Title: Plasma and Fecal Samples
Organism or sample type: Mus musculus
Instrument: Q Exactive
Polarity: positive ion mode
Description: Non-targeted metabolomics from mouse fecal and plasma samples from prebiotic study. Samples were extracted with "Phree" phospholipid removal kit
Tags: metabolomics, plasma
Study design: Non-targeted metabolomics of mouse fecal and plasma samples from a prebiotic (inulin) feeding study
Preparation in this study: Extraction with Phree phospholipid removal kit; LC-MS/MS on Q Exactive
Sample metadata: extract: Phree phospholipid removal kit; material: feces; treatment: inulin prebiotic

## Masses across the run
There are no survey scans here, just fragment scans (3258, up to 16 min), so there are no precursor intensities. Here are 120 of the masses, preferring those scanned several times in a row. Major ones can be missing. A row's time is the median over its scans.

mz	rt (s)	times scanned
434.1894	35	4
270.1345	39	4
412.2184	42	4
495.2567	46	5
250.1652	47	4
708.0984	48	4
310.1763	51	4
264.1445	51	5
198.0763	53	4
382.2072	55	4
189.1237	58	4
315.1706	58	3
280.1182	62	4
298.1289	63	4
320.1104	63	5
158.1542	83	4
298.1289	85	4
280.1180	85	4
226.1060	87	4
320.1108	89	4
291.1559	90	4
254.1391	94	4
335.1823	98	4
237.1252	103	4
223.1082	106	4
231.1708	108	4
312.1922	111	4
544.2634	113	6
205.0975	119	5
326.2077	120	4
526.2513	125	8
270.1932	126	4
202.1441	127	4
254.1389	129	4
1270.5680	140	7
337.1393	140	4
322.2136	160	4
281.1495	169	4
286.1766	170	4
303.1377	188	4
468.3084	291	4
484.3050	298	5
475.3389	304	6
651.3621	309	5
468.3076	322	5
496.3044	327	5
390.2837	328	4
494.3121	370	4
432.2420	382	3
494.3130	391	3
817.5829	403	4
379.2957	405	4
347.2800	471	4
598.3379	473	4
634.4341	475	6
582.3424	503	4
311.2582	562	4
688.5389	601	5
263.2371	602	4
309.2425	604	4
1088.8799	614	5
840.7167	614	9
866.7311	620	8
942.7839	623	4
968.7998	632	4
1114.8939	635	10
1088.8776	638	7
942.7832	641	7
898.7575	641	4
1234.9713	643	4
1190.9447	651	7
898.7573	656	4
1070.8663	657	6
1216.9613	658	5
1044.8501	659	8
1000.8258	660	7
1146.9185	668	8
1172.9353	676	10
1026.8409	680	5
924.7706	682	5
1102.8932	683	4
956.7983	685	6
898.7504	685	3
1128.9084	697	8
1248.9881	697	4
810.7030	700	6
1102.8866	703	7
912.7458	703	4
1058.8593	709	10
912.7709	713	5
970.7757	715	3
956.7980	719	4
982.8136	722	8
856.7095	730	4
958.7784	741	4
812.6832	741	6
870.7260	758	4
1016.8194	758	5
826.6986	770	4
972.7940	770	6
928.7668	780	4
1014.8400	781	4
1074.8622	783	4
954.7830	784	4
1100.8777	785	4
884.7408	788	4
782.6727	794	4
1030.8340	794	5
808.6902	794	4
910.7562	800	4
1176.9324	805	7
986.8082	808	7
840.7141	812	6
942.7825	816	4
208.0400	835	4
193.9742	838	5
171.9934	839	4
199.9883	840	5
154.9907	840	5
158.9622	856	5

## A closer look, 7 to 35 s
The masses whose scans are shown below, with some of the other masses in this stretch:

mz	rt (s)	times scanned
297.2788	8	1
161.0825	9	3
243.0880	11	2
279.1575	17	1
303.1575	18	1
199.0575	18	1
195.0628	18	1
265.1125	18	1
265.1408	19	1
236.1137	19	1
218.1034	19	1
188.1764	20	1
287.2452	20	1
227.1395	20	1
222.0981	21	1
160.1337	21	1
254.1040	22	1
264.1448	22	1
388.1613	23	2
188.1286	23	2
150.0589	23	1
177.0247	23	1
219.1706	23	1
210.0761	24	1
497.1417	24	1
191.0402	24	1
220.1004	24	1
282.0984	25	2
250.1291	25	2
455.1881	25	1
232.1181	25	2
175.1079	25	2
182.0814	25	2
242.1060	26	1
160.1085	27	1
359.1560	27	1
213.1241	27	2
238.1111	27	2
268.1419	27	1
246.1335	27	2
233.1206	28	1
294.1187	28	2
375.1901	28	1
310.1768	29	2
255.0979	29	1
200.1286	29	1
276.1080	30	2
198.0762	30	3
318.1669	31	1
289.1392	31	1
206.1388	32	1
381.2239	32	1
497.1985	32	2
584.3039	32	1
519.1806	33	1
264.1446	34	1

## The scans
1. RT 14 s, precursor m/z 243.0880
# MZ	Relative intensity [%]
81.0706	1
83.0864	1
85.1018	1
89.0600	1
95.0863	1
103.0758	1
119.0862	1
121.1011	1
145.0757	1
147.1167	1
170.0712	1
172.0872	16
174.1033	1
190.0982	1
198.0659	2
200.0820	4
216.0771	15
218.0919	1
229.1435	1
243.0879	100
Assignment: [M+H]+ of lumichrome (C12H10N4O2); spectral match. Cc1cc2nc3nc(O)nc(O)c3nc2cc1C. Belongs to Organoheterocyclic compounds > Pteridines and derivatives.
Peaks: 172.0872: C10H10N3+ (C2HNO2 lost); 198.0659: C11H8N3O+ (CH3NO lost); 200.0820: C11H10N3O+ (HNCO lost); 216.0771: C11H10N3O2+ (HCN lost); 243.0879: precursor

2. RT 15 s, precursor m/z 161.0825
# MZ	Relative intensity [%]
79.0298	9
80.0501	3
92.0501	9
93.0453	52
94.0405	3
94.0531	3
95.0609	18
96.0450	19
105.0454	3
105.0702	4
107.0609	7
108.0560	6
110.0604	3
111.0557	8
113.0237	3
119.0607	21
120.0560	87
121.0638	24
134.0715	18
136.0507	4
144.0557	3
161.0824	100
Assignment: The ion is C8H9N4+. Confidence 1.00.
Peaks: 79.0298: C4H3N2+ (C4H6N2 lost); 92.0501: C6H6N+ (C2H3N3 lost); 93.0453: C5H5N2+ (C3H4N2 lost); 95.0609: C5H7N2+ (C3H2N2 lost); 107.0609: C6H7N2+ (C2H2N2 lost); 108.0560: C5H6N3+ (C3H3N lost); 119.0607: C7H7N2+ (CH2N2 lost); 120.0560: C6H6N3+ (C2H3N lost); 121.0638: C6H7N3+•; 134.0715: C7H8N3+ (HCN lost); 161.0824: precursor

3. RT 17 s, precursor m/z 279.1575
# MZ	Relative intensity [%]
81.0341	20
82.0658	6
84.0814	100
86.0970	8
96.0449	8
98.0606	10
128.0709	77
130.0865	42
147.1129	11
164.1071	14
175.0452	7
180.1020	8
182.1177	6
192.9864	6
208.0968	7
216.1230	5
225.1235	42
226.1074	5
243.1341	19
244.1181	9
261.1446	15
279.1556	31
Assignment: Low-mass fragments fit 147.1129 C6H15N2O2+, 130.0865 C6H12NO2+, 128.0709 C6H10NO2+, 98.0606 C5H8NO+, 86.0970 C5H12N+, 84.0814 C5H10N+, 82.0658 C5H8N+, 81.0341 C5H5O+.

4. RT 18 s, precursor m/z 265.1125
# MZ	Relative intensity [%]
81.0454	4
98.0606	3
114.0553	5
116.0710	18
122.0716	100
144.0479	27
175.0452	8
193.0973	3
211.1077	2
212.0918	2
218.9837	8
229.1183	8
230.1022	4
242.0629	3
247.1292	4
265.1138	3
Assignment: Low-mass fragments fit 122.0716 C6H8N3+. Formula candidates: C12H17N4OS+, score 0.14.

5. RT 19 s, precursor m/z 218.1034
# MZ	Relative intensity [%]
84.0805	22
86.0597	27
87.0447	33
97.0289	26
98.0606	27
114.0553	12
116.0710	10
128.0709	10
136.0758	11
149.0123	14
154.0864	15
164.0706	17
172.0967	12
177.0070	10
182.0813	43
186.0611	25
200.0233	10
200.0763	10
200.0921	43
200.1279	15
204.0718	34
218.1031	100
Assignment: The ion is C9H16NO5+. Confidence 0.92.
Peaks: 84.0805: C5H10N+; 86.0597: C4H8NO+; 87.0447: C4H7O2+; 97.0289: C5H5O2+; 98.0606: C5H8NO+; 114.0553: C5H8NO2+; 116.0710: C5H10NO2+; 128.0709: C6H10NO2+ (C3H6O3 lost); 136.0758: C8H10NO+; 154.0864: C8H12NO2+ (CH2O2 + H2O lost); 164.0706: C9H10NO2+ (3 H2O lost); 172.0967: C8H14NO3+ (CH2O2 lost); 182.0813: C9H12NO3+ (2 H2O lost); 200.0921: C9H14NO4+ (H2O lost); 218.1031: precursor

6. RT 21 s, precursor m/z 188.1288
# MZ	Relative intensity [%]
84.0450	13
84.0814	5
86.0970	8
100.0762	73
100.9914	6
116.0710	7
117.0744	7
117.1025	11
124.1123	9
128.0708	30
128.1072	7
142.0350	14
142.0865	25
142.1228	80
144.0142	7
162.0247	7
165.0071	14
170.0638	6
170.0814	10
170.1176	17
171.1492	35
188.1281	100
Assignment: Likely formula C9H17NO3 ([M+H]+, ion C9H18NO3+). Confidence 0.94.
Peaks: 84.0450: C4H6NO+; 84.0814: C5H10N+; 86.0970: C5H12N+; 100.0762: C5H10NO+ (C4H8O2 lost); 116.0710: C5H10NO2+ (C4H8O lost); 124.1123: C8H14N+ (CH2O2 + H2O lost); 128.0708: C6H10NO2+ (C3H8O lost); 128.1072: C7H14NO+ (C2H4O2 lost); 142.0865: C7H12NO2+ (C2H6O lost); 142.1228: C8H16NO+ (CH2O2 lost); 170.1176: C9H16NO2+ (H2O lost); 188.1281: precursor

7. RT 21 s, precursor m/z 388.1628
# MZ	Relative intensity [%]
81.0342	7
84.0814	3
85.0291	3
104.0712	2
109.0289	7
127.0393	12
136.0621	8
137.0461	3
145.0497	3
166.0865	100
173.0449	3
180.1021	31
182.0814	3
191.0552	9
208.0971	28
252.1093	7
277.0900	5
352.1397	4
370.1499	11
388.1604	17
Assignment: The ion is C17H26NO9+. Confidence 0.97.
Peaks: 81.0342: C5H5O+; 109.0289: C6H5O2+; 127.0393: C6H7O3+; 166.0865: C9H12NO2+; 180.1021: C10H14NO2+; 191.0552: C7H11O6+; 208.0971: C11H14NO3+; 252.1093: C9H18NO7+; 352.1397: C17H22NO7+ (2 H2O lost); 370.1499: C17H24NO8+ (H2O lost); 388.1604: precursor

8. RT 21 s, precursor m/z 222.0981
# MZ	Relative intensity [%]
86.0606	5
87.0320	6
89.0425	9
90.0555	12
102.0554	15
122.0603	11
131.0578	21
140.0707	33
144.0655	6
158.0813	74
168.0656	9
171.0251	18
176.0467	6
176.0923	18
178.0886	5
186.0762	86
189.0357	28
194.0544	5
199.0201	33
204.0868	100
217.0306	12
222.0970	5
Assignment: Likely formula C8H15NO6 ([M+H]+, ion C8H16NO6+). Confidence 0.97.
Peaks: 86.0606: C4H8NO+; 90.0555: C3H8NO2+; 102.0554: C4H8NO2+; 122.0603: C7H8NO+; 140.0707: C7H10NO2+; 144.0655: C6H10NO3+ (C2H6O3 lost); 158.0813: C7H12NO3+ (CH2O2 + H2O lost); 168.0656: C8H10NO3+ (3 H2O lost); 176.0923: C7H14NO4+ (CH2O2 lost); 186.0762: C8H12NO4+ (2 H2O lost); 204.0868: C8H14NO5+ (H2O lost); 222.0970: precursor

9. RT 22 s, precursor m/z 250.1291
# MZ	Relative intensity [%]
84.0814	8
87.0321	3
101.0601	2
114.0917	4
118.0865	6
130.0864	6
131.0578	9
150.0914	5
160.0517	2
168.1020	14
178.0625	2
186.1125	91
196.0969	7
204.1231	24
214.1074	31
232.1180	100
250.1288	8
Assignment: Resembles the [M+H]+ spectrum of a known compound (CC(C)CC(NC(C=O)C(O)C(O)C(O)CO)C(=O)O, m/z 294.1547); the precursor differs by -C2H4O. (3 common, 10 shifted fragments) That gives C10H19NO6 ([M+H]+). The scaffold is a hypothesis.
Peaks: 84.0814: C5H10N+; 114.0917: C6H12NO+; 130.0864: C6H12NO2+; 150.0914: C9H12NO+; 168.1020: C9H14NO2+; 186.1125: C9H16NO3+ (CH2O2 + H2O lost); 196.0969: C10H14NO3+ (3 H2O lost); 204.1231: C9H18NO4+ (CH2O2 lost); 214.1074: C10H16NO4+ (2 H2O lost); 232.1180: C10H18NO5+ (H2O lost); 250.1288: precursor

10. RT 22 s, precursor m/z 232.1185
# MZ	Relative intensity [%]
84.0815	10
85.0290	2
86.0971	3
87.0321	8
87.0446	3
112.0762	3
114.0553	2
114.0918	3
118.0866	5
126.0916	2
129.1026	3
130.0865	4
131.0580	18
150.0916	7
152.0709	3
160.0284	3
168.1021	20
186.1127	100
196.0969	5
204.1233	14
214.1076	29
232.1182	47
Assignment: Comes out with scan 9, and the two masses fit one molecule, C10H19NO6, as [M+H]+ there and [M+H-H2O]+ here. That would make the ion C10H18NO5+.
Peaks: 84.0815: C5H10N+; 118.0866: C5H12NO2+; 130.0865: C6H12NO2+; 150.0916: C9H12NO+; 168.1021: C9H14NO2+ (CH2O2 + H2O lost); 186.1127: C9H16NO3+ (CH2O2 lost); 196.0969: C10H14NO3+ (2 H2O lost); 204.1233: C9H18NO4+ (CO lost); 214.1076: C10H16NO4+ (H2O lost); 232.1182: precursor

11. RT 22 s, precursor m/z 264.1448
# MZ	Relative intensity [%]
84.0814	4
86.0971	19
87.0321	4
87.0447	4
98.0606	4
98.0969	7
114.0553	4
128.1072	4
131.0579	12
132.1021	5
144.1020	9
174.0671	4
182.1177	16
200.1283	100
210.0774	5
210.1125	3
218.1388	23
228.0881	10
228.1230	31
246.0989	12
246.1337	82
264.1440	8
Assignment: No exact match. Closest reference: a known compound, CC(C)CC(NC(C=O)C(O)C(O)C(O)CO)C(=O)O ([M+H]+ 294.1547), shifted by -30.0106 (-CH2O). 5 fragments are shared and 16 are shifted. Ion C11H22NO6+, neutral C11H21NO6. Treat the relationship as a lead only.
Peaks: 86.0971: C5H12N+; 87.0447: C4H7O2+; 98.0969: C6H12N+; 114.0553: C5H8NO2+; 128.1072: C7H14NO+; 132.1021: C6H14NO2+; 144.1020: C7H14NO2+; 182.1177: C10H16NO2+; 200.1283: C10H18NO3+ (CH2O2 + H2O lost); 210.1125: C11H16NO3+ (3 H2O lost); 218.1388: C10H20NO4+ (CH2O2 lost); 228.1230: C11H18NO4+ (2 H2O lost); 246.1337: C11H20NO5+ (H2O lost); 264.1440: precursor

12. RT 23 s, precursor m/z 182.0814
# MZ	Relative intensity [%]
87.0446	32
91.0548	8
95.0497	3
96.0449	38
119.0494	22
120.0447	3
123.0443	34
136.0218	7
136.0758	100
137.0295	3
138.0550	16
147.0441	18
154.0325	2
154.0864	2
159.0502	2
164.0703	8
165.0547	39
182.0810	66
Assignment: The ion is C9H12NO3+. Confidence 1.00.
Peaks: 87.0446: C4H7O2+ (C5H5NO lost); 91.0548: C7H7+ (C2H5NO3 lost); 96.0449: C5H6NO+ (C4H6O2 lost); 119.0494: C8H7O+ (CH5NO2 lost); 123.0443: C7H7O2+ (C2H5NO lost); 136.0758: C8H10NO+ (CH2O2 lost); 138.0550: C7H8NO2+ (C2H4O lost); 147.0441: C9H7O2+ (H2O + NH3 lost); 164.0703: C9H10NO2+ (H2O lost); 165.0547: C9H9O3+ (NH3 lost); 182.0810: precursor

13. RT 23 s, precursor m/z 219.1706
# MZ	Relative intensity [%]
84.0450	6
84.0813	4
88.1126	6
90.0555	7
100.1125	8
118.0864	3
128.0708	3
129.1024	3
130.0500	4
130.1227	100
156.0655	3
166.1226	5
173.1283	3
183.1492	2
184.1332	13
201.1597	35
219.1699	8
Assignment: Likely formula C10H22N2O3 ([M+H]+, ion C10H23N2O3+). Confidence 0.92.
Peaks: 84.0450: C4H6NO+; 84.0813: C5H10N+; 88.1126: C5H14N+; 90.0555: C3H8NO2+; 100.1125: C6H14N+; 130.1227: C7H16NO+ (C3H7NO2 lost); 166.1226: C10H16NO+ (2 H2O + NH3 lost); 184.1332: C10H18NO2+ (H2O + NH3 lost); 201.1597: C10H21N2O2+ (H2O lost); 219.1699: precursor

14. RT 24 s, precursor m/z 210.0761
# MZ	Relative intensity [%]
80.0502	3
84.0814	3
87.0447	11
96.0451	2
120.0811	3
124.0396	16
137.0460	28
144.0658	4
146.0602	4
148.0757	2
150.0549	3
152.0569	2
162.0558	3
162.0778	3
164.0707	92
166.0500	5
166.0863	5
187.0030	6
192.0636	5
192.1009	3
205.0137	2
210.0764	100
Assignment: Likely formula C10H11NO4 ([M+H]+, ion C10H12NO4+). Confidence 0.76.
Peaks: 87.0447: C4H7O2+; 124.0396: C6H6NO2+ (C4H6O2 lost); 144.0658: C6H10NO3+ (C4H2O lost); 146.0602: C9H8NO+ (CH2O2 + H2O lost); 164.0707: C9H10NO2+ (CH2O2 lost); 166.0500: C8H8NO3+ (C2H4O lost); 166.0863: C9H12NO2+ (CO2 lost); 210.0764: precursor

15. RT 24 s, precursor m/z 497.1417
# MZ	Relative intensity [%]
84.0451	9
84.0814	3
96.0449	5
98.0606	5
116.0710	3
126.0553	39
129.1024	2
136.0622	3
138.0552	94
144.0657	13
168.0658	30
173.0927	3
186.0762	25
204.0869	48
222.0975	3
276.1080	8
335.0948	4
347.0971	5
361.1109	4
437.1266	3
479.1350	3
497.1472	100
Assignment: Formula candidates: C21H25N2O12+, score 0.64. If right, neutral C21H24N2O12, [M+H]+. Under C21H25N2O12+: assigned product ions: 347.0971 C14H19O10+, 276.1080 C11H18NO7+, 204.0869 C8H14NO5+, 186.0762 C8H12NO4+, 168.0658 C8H10NO3+, 144.0657 C6H10NO3+, 138.0552 C7H8NO2+, 126.0553 C6H8NO2+, 98.0606 C5H8NO+, 96.0449 C5H6NO+, 84.0451 C4H6NO+.

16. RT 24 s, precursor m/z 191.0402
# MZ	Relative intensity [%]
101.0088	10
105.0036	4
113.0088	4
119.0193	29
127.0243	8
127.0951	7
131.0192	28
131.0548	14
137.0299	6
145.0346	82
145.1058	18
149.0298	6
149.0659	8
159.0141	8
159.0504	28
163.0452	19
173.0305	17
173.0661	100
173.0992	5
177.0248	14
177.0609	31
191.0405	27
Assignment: Precursor loses H2O to 173.0305, CO to 163.0452, CH2O2 to 145.0346, C2H4O2 to 131.0192.

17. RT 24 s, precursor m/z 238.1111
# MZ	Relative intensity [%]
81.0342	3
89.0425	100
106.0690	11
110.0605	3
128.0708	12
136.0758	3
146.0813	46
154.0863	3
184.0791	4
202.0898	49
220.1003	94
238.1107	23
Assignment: Likely formula C9H19NO4S ([M+H]+, ion C9H20NO4S+). Confidence 0.98. Likely class: Organooxygen compounds.
Possible structures for C9H19NO4S [M+H]+ (probability): CSCCCNCC(=O)C(O)C(O)CO (in silico), p=0.19; other, p=0.81
Peaks: 89.0425: C4H9S+; 106.0690: C4H12NS+; 128.0708: C6H10NO2+; 146.0813: C6H12NO3+ (C3H8OS lost); 202.0898: C9H16NO2S+ (2 H2O lost); 220.1003: C9H18NO3S+ (H2O lost); 238.1107: precursor

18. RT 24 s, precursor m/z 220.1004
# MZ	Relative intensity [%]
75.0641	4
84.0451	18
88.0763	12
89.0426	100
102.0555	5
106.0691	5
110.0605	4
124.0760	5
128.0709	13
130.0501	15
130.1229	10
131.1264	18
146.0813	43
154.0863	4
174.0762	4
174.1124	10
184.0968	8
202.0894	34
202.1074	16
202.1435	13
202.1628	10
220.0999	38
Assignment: Comes out with scan 17, and the two masses fit one molecule, C9H19NO4S, as [M+H]+ there and [M+H-H2O]+ here. The ion is then C9H18NO3S+.
Peaks: 84.0451: C4H6NO+; 88.0763: C4H10NO+; 89.0426: C4H9S+; 102.0555: C4H8NO2+; 106.0691: C4H12NS+; 110.0605: C6H8NO+; 124.0760: C7H10NO+; 128.0709: C6H10NO2+ (C3H8OS lost); 130.0501: C5H8NO3+ (C4H10S lost); 130.1229: C7H16NO+ (C2H2O2S lost); 146.0813: C6H12NO3+ (C3H6S lost); 154.0863: C8H12NO2+; 174.1124: C8H16NO3+ (CH2S lost); 184.0968: C9H14NO3+; 202.0894: C9H16NO2S+ (H2O lost); 220.0999: precursor

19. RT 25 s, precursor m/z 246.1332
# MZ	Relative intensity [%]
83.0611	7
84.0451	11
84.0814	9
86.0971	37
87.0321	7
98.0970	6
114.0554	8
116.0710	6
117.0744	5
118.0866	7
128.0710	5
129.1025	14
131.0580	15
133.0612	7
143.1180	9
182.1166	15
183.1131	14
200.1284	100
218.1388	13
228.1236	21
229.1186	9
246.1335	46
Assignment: Elutes with scan 11, and the two masses fit one molecule, C11H21NO6, as [M+H]+ there and [M+H-H2O]+ here. So this ion is probably C11H20NO5+.
Peaks: 84.0451: C4H6NO+; 84.0814: C5H10N+; 86.0971: C5H12N+; 98.0970: C6H12N+; 114.0554: C5H8NO2+; 116.0710: C5H10NO2+; 118.0866: C5H12NO2+; 128.0710: C6H10NO2+; 200.1284: C10H18NO3+ (CH2O2 lost); 218.1388: C10H20NO4+ (CO lost); 228.1236: C11H18NO4+ (H2O lost); 246.1335: precursor

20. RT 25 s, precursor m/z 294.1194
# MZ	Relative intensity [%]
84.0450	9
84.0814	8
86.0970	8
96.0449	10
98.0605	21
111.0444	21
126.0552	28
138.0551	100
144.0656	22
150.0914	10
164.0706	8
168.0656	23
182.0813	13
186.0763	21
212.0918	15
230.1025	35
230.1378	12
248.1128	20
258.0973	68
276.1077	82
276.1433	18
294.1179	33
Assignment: Likely formula C11H19NO8 ([M+H]+, ion C11H20NO8+). Confidence 0.98.
Possible structures for C11H19NO8 [M+H]+ (probability): N-Acetylmuramic Acid, CC(=O)NC1C(O)OC(CO)C(O)C1OC(C)C(=O)O, p=0.26; CC(=O)NC1C(O)OC(CO)C(O)C1OC(=O)C(C)O, p=0.04; CC(=O)N(C(=O)C(C)O)C1C(O)OC(CO)C(O)C1O (in silico), p=0.03; other, p=0.67
Peaks: 84.0450: C4H6NO+; 84.0814: C5H10N+; 86.0970: C5H12N+; 96.0449: C5H6NO+; 98.0605: C5H8NO+; 111.0444: C6H7O2+; 126.0552: C6H8NO2+; 138.0551: C7H8NO2+; 144.0656: C6H10NO3+; 150.0914: C9H12NO+; 164.0706: C9H10NO2+; 168.0656: C8H10NO3+; 182.0813: C9H12NO3+; 186.0763: C8H12NO4+; 212.0918: C10H14NO4+; 230.1025: C10H16NO5+ (CH2O2 + H2O lost); 248.1128: C10H18NO6+ (CH2O2 lost); 258.0973: C11H16NO6+ (2 H2O lost); 276.1077: C11H18NO7+ (H2O lost); 294.1179: precursor

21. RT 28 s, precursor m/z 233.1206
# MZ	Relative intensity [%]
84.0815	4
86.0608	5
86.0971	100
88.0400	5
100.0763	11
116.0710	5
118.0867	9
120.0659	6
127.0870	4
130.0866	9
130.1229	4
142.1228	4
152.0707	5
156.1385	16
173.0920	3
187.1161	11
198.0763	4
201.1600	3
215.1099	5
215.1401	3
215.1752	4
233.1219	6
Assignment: Precursor loses CH2O2 to 187.1161. Low-mass fragments fit 156.1385 C9H18NO+, 120.0659 C4H10NO3+.

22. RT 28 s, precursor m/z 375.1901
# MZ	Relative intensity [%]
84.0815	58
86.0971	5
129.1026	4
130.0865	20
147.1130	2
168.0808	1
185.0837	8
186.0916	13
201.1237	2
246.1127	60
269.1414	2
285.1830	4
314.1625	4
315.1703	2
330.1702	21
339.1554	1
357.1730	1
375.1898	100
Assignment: Precursor loses CH3NO to 330.1702. Low-mass fragments fit 130.0865 C6H12NO2+, 129.1026 C6H13N2O+, 86.0971 C5H12N+, 84.0815 C5H10N+.

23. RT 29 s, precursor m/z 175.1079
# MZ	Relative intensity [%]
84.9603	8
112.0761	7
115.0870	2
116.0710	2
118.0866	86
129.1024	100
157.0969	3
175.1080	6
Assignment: The ion is C7H15N2O3+. Confidence 1.00. Likely class: Carboxylic acids and derivatives.
Peaks: 112.0761: C6H10NO+ (CH5NO2 lost); 118.0866: C5H12NO2+ (C2H3NO lost); 129.1024: C6H13N2O+ (CH2O2 lost); 175.1080: precursor

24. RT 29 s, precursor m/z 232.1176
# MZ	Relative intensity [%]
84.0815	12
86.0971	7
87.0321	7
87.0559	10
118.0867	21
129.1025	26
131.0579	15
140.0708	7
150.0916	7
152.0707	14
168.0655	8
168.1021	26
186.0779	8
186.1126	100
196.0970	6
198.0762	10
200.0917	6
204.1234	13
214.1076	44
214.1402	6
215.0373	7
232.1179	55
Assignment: Comes out with scan 9, and together they fit one molecule, C10H19NO6, as [M+H]+ there and [M+H-H2O]+ here. The ion is then C10H18NO5+.
Peaks: 84.0815: C5H10N+; 86.0971: C5H12N+; 118.0867: C5H12NO2+; 140.0708: C7H10NO2+ (C3H8O3 lost); 150.0916: C9H12NO+; 152.0707: C8H10NO2+; 168.0655: C8H10NO3+; 168.1021: C9H14NO2+ (CH2O2 + H2O lost); 186.1126: C9H16NO3+ (CH2O2 lost); 196.0970: C10H14NO3+ (2 H2O lost); 198.0762: C9H12NO4+; 200.0917: C9H14NO4+ (CH4O lost); 204.1234: C9H18NO4+ (CO lost); 214.1076: C10H16NO4+ (H2O lost); 232.1179: precursor

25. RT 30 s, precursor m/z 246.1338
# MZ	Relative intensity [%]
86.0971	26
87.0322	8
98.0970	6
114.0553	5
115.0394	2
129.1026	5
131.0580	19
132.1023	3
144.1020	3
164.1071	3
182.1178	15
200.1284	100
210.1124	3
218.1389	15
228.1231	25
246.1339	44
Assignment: Elutes with scan 11, and the two masses fit one molecule, C11H21NO6, as [M+H]+ there and [M+H-H2O]+ here. So this ion is probably C11H20NO5+.
Peaks: 86.0971: C5H12N+; 98.0970: C6H12N+; 114.0553: C5H8NO2+; 182.1178: C10H16NO2+ (CH2O2 + H2O lost); 200.1284: C10H18NO3+ (CH2O2 lost); 218.1389: C10H20NO4+ (CO lost); 228.1231: C11H18NO4+ (H2O lost); 246.1339: precursor

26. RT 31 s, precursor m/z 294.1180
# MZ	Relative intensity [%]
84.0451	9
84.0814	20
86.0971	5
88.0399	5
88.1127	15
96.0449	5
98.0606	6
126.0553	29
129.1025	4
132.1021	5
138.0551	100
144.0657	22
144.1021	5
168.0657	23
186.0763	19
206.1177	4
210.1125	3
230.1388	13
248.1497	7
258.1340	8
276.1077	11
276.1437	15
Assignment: Tentatively N-Acetylmuramic Acid, CC(=O)NC1C(O)OC(CO)C(O)C1OC(C)C(=O)O (C11H19NO8, [M+H]+). Confidence 0.61. Likely class: Organooxygen compounds.
Possible structures for C11H19NO8 [M+H]+ (probability): N-Acetylmuramic Acid, CC(=O)NC1C(O)OC(CO)C(O)C1OC(C)C(=O)O, p=0.68; other, p=0.32
Peaks: 84.0451: C4H6NO+; 84.0814: C5H10N+; 86.0971: C5H12N+; 88.0399: C3H6NO2+; 88.1127: C5H14N+; 96.0449: C5H6NO+; 98.0606: C5H8NO+; 126.0553: C6H8NO2+; 132.1021: C6H14NO2+; 138.0551: C7H8NO2+; 144.0657: C6H10NO3+; 144.1021: C7H14NO2+; 168.0657: C8H10NO3+; 186.0763: C8H12NO4+; 276.1077: C11H18NO7+ (H2O lost)

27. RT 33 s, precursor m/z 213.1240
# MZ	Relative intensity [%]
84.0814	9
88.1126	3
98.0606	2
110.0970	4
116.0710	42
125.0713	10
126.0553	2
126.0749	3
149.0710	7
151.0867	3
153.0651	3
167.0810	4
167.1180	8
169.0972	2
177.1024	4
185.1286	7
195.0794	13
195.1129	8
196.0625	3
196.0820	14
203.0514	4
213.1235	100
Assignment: Likely formula C10H16N2O3 ([M+H]+, ion C10H17N2O3+). Confidence 0.73. Likely class: Carboxylic acids and derivatives.
Peaks: 84.0814: C5H10N+; 88.1126: C5H14N+; 98.0606: C5H8NO+; 110.0970: C7H12N+; 116.0710: C5H10NO2+ (C5H7NO lost); 125.0713: C6H9N2O+ (C4H8O2 lost); 126.0553: C6H8NO2+ (C4H9NO lost); 149.0710: C8H9N2O+; 151.0867: C8H11N2O+ (C2H6O2 lost); 167.0810: C8H11N2O2+ (C2H6O lost); 167.1180: C9H15N2O+ (CH2O2 lost); 169.0972: C8H13N2O2+ (C2H4O lost); 177.1024: C10H13N2O+ (2 H2O lost); 185.1286: C9H17N2O2+ (CO lost); 195.1129: C10H15N2O2+ (H2O lost); 213.1235: precursor

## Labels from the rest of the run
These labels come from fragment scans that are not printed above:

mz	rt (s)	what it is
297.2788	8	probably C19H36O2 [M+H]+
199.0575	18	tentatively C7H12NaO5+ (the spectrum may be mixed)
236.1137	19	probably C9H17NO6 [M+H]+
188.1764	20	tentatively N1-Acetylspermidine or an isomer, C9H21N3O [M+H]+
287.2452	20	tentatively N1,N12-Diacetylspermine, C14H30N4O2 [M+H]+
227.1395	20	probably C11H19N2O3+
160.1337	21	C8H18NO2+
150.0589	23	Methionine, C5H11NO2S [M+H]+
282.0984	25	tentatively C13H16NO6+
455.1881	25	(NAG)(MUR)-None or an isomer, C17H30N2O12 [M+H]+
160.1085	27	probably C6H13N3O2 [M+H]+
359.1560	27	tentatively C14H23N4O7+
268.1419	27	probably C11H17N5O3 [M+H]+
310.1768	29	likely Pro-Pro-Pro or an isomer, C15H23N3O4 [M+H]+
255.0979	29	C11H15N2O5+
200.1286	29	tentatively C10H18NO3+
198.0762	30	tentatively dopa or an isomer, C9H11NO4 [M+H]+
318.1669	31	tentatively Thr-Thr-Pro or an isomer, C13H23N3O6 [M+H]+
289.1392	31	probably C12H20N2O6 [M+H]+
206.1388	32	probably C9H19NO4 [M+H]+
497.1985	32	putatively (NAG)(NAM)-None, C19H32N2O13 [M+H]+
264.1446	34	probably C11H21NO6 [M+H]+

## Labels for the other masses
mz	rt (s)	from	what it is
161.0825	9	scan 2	C8H9N4+
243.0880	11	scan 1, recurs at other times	putatively lumichrome, C12H10N4O2 [M+H]+ (perhaps background, or a peak's tail)
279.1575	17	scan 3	unassigned
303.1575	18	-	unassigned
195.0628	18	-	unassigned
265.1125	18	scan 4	unassigned
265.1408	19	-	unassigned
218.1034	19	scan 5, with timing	probably [M+H-H2O]+ of the molecule that gives 236.1137 (C9H17NO6)
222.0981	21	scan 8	probably C8H15NO6 [M+H]+
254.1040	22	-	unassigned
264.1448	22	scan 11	probably C11H21NO6 [M+H]+
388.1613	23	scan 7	C17H26NO9+
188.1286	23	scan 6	probably C9H17NO3 [M+H]+
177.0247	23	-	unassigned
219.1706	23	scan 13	probably C10H22N2O3 [M+H]+
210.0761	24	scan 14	probably C10H11NO4 [M+H]+
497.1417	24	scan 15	unassigned
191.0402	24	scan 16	unassigned
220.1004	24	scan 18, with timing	probably [M+H-H2O]+ of the molecule that gives 238.1111 (C9H19NO4S)
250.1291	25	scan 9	probably C10H19NO6 [M+H]+
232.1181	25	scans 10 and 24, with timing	probably [M+H-H2O]+ of the molecule that gives 250.1291 (C10H19NO6)
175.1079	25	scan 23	C7H15N2O3+
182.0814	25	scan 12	C9H12NO3+
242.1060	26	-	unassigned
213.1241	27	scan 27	probably C10H16N2O3 [M+H]+
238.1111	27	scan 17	probably C9H19NO4S [M+H]+
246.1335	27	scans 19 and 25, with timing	probably [M+H-H2O]+ of the molecule that gives 264.1448 (C11H21NO6)
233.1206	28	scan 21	unassigned
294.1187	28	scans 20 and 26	tentatively N-Acetylmuramic Acid, C11H19NO8 [M+H]+
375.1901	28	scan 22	unassigned
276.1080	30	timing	probably [M+H-H2O]+ of the molecule that gives 294.1187 (tentatively N-Acetylmuramic Acid)
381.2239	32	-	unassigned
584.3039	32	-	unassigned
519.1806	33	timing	probably [M+Na]+ of the molecule that gives 497.1985 (putatively (NAG)(NAM)-None)

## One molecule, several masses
- At 19 s, 2 masses probably come from one molecule, C9H17NO6: 236.1137 [M+H]+ and 218.1034 [M+H-H2O]+.
- At 22 s, 2 masses probably come from one molecule, C11H21NO6: 264.1448 [M+H]+ and 246.1335 [M+H-H2O]+.
- At 25 s, 2 masses probably come from one molecule, C10H19NO6: 250.1291 [M+H]+ and 232.1181 [M+H-H2O]+.
- At 27 s, 2 masses probably come from one molecule, C9H19NO4S: 238.1111 [M+H]+ and 220.1004 [M+H-H2O]+.
- At 28 s, 2 masses probably come from one molecule, tentatively N-Acetylmuramic Acid (C11H19NO8): 294.1187 [M+H]+ and 276.1080 [M+H-H2O]+.
- At 32 s, 2 masses probably come from one molecule, putatively (NAG)(NAM)-None (C19H32N2O13): 497.1985 [M+H]+ and 519.1806 [M+Na]+.